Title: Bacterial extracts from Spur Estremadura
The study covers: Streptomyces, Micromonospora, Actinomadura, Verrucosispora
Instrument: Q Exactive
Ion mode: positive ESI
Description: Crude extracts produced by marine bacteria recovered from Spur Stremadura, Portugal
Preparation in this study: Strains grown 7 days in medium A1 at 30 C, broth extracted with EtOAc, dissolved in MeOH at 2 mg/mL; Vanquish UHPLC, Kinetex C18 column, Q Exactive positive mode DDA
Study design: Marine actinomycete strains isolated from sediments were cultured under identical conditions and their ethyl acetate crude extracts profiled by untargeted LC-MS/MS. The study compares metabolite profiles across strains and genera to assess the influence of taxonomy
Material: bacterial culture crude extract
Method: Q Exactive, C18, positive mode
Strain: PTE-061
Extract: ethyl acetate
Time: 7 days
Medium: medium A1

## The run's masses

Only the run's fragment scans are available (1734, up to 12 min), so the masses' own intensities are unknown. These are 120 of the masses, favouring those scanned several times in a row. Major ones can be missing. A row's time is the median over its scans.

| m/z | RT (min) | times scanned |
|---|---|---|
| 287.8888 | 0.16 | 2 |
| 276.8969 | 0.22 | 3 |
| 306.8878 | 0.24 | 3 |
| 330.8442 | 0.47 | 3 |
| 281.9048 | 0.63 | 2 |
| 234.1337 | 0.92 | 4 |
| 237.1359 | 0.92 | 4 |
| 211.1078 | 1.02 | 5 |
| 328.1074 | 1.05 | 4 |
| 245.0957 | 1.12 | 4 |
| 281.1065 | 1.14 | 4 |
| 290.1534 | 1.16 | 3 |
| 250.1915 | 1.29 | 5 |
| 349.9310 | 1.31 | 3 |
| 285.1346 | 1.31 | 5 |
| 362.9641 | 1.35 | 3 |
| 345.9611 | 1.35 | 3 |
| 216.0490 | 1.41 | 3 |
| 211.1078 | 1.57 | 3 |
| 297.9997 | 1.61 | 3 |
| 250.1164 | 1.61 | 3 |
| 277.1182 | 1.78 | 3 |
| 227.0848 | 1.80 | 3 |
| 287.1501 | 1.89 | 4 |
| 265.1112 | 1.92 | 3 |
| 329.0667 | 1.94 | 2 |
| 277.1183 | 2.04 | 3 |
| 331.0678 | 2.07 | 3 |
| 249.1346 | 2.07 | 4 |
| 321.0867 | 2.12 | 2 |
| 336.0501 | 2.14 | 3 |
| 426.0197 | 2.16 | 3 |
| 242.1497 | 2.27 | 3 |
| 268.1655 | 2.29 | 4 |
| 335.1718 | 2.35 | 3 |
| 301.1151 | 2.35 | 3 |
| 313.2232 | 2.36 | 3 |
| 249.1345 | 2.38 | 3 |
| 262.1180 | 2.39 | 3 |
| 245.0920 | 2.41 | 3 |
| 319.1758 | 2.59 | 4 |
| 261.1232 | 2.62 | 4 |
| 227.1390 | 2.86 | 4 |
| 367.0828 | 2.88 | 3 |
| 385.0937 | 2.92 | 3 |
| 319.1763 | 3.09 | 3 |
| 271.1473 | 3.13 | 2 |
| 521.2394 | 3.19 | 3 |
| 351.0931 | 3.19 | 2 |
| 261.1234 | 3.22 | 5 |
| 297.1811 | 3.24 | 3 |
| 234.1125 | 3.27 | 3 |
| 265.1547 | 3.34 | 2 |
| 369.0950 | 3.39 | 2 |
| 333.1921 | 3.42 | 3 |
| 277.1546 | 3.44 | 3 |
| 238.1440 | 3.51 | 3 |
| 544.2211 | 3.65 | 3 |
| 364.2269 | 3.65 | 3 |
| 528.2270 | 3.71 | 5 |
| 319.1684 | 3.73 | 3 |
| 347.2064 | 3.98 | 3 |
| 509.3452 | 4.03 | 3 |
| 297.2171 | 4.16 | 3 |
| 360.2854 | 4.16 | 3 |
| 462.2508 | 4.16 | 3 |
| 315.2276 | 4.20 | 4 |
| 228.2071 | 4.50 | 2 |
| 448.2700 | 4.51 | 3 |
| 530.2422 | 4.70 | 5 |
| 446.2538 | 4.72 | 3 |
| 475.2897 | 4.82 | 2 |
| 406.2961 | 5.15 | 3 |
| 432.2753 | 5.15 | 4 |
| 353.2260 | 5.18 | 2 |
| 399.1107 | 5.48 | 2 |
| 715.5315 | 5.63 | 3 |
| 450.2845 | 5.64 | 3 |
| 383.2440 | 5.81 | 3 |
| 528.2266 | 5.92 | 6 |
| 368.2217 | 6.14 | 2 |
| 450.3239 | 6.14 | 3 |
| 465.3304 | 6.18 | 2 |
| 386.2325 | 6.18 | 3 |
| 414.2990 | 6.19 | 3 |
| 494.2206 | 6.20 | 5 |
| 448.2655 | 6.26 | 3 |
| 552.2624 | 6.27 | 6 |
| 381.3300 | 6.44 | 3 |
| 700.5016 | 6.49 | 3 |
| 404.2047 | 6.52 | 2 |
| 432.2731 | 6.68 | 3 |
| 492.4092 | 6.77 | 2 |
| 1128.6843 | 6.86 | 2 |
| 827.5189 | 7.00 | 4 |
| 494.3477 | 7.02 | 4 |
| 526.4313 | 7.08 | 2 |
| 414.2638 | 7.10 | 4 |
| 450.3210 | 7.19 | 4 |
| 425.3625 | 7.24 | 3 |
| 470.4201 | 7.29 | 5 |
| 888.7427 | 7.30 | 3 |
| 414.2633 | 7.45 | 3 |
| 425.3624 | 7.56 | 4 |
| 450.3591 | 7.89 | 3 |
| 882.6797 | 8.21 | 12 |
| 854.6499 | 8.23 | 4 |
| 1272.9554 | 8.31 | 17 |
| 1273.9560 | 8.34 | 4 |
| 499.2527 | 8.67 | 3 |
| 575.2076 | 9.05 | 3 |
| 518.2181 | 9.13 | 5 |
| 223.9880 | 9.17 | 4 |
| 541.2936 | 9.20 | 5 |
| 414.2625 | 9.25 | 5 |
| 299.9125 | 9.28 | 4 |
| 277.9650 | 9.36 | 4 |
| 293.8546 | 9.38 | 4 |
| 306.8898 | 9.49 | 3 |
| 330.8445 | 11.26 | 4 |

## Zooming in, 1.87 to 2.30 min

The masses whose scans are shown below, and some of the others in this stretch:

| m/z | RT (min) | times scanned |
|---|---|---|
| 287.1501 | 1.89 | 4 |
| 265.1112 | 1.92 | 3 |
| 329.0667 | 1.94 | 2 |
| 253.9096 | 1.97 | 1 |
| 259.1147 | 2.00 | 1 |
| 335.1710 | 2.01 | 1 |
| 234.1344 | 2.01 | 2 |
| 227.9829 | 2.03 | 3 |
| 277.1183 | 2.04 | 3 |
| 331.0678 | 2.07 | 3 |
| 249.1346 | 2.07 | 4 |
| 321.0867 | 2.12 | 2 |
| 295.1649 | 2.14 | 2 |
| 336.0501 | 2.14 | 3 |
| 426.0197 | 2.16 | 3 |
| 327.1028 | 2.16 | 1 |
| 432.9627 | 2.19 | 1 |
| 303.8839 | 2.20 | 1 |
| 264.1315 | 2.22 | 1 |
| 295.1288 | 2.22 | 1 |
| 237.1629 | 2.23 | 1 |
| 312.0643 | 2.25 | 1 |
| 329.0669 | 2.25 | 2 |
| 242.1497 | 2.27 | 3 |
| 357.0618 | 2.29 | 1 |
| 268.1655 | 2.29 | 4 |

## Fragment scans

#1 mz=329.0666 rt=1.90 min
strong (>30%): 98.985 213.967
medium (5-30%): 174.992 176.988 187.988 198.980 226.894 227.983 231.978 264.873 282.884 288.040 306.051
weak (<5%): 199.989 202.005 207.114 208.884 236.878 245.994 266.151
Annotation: Reads as inorganic or metal-containing ion. (p = 0.80)

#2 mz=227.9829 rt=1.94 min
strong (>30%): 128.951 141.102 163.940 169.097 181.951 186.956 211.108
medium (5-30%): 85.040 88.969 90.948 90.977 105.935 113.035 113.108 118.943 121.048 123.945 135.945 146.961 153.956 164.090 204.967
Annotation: Reads as inorganic or metal-containing ion. (p = 0.80)

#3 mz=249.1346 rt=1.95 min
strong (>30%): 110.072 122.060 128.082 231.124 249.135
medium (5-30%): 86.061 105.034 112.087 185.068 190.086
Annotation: Ion formula probably C12H17N4O2+. (p = 0.58).
Annotated peaks: 86.061 C4H8NO+; 105.034 C7H5O+; 110.072 C5H8N3+; 112.087 C5H10N3+; 122.060 C7H8NO+; 128.082 C5H10N3O+; 190.086 C11H12NO2+; 231.124 C12H15N4O+; 249.135 precursor

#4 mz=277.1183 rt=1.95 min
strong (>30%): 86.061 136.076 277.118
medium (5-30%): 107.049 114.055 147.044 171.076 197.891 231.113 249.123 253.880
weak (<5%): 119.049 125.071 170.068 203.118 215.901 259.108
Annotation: Composition C14H17N2O4+; not identified further. (p = 1.00). Likely class: Carboxylic acids and derivatives.
Annotated peaks: 86.061 C4H8NO+; 107.049 C7H7O+; 114.055 C5H8NO2+; 125.071 C6H9N2O+; 136.076 C8H10NO+; 147.044 C9H7O2+; 171.076 C7H11N2O3+; 203.118 C12H15N2O+; 231.113 C13H15N2O2+; 249.123 C13H17N2O3+; 277.118 precursor

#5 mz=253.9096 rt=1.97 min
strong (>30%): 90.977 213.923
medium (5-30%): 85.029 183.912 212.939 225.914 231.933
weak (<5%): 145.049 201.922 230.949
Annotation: Reads as inorganic or metal-containing ion. (p = 0.80)

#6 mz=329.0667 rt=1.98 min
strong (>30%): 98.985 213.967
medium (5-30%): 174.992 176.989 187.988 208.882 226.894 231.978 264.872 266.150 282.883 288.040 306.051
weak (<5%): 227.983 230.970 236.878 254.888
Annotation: Reads as inorganic or metal-containing ion. (p = 0.80)

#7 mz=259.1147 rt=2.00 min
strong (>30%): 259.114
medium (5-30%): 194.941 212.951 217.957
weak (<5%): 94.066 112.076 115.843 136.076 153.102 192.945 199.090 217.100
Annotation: Ion formula probably C10H20NaO6+. Another ion of the same compound would help confirm this.

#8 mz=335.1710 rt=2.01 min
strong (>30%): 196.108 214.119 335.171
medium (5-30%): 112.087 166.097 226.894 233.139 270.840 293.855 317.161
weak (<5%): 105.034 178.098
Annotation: Ion formula probably C16H23N4O4+. (p = 0.64).
Annotated peaks: 112.087 C5H10N3+; 166.097 C8H12N3O+; 178.098 C9H12N3O+; 196.108 C9H14N3O2+; 214.119 C9H16N3O3+; 233.139 C12H17N4O+; 317.161 C16H21N4O3+; 335.171 precursor

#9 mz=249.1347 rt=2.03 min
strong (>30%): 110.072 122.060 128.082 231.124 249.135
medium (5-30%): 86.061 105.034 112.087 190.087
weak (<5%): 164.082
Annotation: Ion formula probably C12H17N4O2+. (p = 0.58).
Annotated peaks: 86.061 C4H8NO+; 105.034 C7H5O+; 110.072 C5H8N3+; 112.087 C5H10N3+; 122.060 C7H8NO+; 128.082 C5H10N3O+; 190.087 C11H12NO2+; 231.124 C12H15N4O+; 249.135 precursor

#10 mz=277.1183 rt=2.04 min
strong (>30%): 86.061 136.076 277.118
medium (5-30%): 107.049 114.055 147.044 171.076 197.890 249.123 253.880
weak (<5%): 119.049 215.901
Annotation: Composition C14H17N2O4+; not identified further. (p = 1.00). Likely class: Carboxylic acids and derivatives.
Annotated peaks: 86.061 C4H8NO+; 107.049 C7H7O+; 114.055 C5H8NO2+; 136.076 C8H10NO+; 147.044 C9H7O2+; 171.076 C7H11N2O3+; 249.123 C13H17N2O3+; 277.118 precursor

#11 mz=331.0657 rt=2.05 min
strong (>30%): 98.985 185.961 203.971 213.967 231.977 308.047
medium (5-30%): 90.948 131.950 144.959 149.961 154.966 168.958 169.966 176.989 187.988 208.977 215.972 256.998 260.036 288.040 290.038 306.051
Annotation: Reads as inorganic or metal-containing ion. (p = 0.80)

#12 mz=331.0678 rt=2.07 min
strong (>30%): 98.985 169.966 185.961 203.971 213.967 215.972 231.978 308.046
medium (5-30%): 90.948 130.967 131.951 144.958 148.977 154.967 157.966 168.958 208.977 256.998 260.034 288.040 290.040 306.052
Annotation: Reads as inorganic or metal-containing ion. (p = 0.80)

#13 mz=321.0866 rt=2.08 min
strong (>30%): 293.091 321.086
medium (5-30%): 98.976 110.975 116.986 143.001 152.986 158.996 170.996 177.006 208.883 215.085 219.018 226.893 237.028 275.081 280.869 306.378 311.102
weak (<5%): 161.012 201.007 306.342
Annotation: Reads as metal adduct ion. (p = 0.86)

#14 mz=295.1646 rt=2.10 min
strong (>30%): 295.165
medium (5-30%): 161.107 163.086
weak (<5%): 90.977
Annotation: Small ions: 161.107 C10H13N2+. Ranked ion formulas (unconfirmed): C15H23N2O4+, score 0.28.

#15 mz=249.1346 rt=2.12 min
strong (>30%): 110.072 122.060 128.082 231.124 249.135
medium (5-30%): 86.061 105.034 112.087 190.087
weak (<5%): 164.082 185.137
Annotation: Ion formula probably C12H17N4O2+. (p = 0.58).
Annotated peaks: 86.061 C4H8NO+; 105.034 C7H5O+; 110.072 C5H8N3+; 112.087 C5H10N3+; 122.060 C7H8NO+; 128.082 C5H10N3O+; 190.087 C11H12NO2+; 231.124 C12H15N4O+; 249.135 precursor

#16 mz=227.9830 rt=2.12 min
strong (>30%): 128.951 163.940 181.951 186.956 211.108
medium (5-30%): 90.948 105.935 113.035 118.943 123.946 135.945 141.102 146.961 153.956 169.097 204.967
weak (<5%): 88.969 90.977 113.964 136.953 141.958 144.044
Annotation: Reads as inorganic or metal-containing ion. (p = 0.80)

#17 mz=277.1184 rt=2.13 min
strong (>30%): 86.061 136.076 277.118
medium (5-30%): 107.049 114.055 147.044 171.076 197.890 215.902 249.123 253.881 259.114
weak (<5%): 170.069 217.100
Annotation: Composition C14H17N2O4+; not identified further. (p = 1.00). Likely class: Carboxylic acids and derivatives.
Annotated peaks: 86.061 C4H8NO+; 107.049 C7H7O+; 114.055 C5H8NO2+; 136.076 C8H10NO+; 147.044 C9H7O2+; 171.076 C7H11N2O3+; 249.123 C13H17N2O3+; 277.118 precursor

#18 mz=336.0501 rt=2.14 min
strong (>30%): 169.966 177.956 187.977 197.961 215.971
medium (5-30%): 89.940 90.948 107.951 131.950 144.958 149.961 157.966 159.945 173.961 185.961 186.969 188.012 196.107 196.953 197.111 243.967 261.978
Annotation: Reads as inorganic or metal-containing ion. (p = 0.80)

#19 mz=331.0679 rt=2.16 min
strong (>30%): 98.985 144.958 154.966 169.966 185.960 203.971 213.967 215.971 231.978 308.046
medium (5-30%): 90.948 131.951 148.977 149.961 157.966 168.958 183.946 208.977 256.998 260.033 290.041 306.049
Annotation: Reads as inorganic or metal-containing ion. (p = 0.80)

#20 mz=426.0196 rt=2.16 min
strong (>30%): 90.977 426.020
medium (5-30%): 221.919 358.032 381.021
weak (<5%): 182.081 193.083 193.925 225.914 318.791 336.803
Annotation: Reads as inorganic or metal-containing ion. (p = 0.80)

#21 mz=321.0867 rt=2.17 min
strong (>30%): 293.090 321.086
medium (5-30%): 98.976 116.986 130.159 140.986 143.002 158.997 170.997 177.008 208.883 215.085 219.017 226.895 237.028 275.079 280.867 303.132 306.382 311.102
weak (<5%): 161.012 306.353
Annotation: Reads as metal adduct ion. (p = 0.86)

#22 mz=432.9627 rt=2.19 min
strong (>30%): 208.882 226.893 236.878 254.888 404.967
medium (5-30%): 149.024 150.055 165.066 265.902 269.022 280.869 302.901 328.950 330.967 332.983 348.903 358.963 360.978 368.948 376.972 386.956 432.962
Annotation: Reads as inorganic or metal-containing ion. (p = 0.80)

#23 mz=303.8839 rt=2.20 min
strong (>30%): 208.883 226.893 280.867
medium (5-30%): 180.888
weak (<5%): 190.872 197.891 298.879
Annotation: Reads as inorganic or metal-containing ion. (p = 0.80)

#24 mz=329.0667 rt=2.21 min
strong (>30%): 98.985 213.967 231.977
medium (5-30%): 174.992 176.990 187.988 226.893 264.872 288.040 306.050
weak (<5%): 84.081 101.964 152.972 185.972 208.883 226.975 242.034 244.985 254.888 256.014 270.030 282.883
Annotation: Reads as inorganic or metal-containing ion. (p = 0.80)

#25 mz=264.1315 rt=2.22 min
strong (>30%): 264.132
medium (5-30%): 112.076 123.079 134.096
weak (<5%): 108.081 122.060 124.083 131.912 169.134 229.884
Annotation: [M+Na]+ of C11H19N3O3; a weak lead is CC(C)CC1NC(=O)C(CCC(N)=O)NC1=O or something close to it. (p = 0.58). Likely class: Carboxylic acids and derivatives. Another ion of the same compound would help confirm this.
Annotated peaks: 108.081 C7H10N+; 112.076 C6H10NO+; 122.060 C7H8NO+; 123.079 C6H9N3+•; 134.096 C9H12N+; 169.134 C9H17N2O+; 264.132 precursor

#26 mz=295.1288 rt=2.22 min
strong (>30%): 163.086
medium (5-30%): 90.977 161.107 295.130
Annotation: Ion formula probably C14H19N2O5+. (p = 0.60).
Annotated peaks: 161.107 C10H13N2+; 163.086 C9H11N2O+; 295.130 precursor

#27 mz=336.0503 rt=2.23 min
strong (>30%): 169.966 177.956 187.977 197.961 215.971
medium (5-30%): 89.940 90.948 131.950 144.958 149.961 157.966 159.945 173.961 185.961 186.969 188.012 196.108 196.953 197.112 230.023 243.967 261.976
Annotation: Reads as inorganic or metal-containing ion. (p = 0.80)

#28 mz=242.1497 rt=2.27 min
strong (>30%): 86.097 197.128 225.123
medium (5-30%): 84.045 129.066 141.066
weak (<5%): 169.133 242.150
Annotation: Elutes with scan 25, and together they fit one molecule, C11H19N3O3, as [M+Na]+ there and [M+H]+ here. [M+H]+ of C11H19N3O3; a weak lead is CC(C)CC1NC(=O)C(CCC(N)=O)NC1=O or something close to it. (p = 0.64). Likely class: Carboxylic acids and derivatives.
Annotated peaks: 84.045 C4H6NO+; 86.097 C5H12N+; 129.066 C5H9N2O2+; 141.066 C6H9N2O2+; 197.128 C10H17N2O2+; 225.123 C11H17N2O3+; 242.150 precursor

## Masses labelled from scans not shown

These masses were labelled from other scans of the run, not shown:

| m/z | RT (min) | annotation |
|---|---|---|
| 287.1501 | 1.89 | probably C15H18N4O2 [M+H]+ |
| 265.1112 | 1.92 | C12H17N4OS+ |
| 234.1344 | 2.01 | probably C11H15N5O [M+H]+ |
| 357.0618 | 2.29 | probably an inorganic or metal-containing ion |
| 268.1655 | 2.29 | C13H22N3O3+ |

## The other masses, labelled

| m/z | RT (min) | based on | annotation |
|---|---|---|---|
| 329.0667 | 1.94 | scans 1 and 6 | probably an inorganic or metal-containing ion |
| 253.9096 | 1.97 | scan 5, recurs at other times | probably an inorganic or metal-containing ion (perhaps background, or a peak's tail) |
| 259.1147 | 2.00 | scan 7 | tentatively C10H20NaO6+ |
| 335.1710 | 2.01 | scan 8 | tentatively C16H23N4O4+ |
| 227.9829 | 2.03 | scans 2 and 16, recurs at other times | probably an inorganic or metal-containing ion (perhaps background, or a peak's tail) |
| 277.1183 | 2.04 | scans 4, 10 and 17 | C14H17N2O4+ |
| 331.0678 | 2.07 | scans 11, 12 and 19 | probably an inorganic or metal-containing ion |
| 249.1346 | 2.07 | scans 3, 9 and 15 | tentatively C12H17N4O2+ |
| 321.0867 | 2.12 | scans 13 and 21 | probably a metal adduct ion |
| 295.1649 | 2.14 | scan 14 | unassigned |
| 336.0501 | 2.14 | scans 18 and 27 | probably an inorganic or metal-containing ion |
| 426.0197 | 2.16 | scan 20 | probably an inorganic or metal-containing ion |
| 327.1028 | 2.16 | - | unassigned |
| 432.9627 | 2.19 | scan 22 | probably an inorganic or metal-containing ion |
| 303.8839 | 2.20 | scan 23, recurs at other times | probably an inorganic or metal-containing ion (perhaps background, or a peak's tail) |
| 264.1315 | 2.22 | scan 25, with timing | probably [M+Na]+ of the molecule that gives 242.1497 (tentatively CC(C)CC1NC(=O)C(CCC(N)=O)NC1=O or an isomer) |
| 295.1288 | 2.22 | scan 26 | tentatively C14H19N2O5+ |
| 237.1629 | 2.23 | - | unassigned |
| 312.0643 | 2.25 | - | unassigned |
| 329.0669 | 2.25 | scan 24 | probably an inorganic or metal-containing ion |
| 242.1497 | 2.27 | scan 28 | tentatively CC(C)CC1NC(=O)C(CCC(N)=O)NC1=O or an isomer, C11H19N3O3 [M+H]+ |

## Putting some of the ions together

- At 2.27 min, 2 masses probably come from one molecule, tentatively CC(C)CC1NC(=O)C(CCC(N)=O)NC1=O or an isomer (C11H19N3O3): 242.1497 [M+H]+ and 264.1315 [M+Na]+.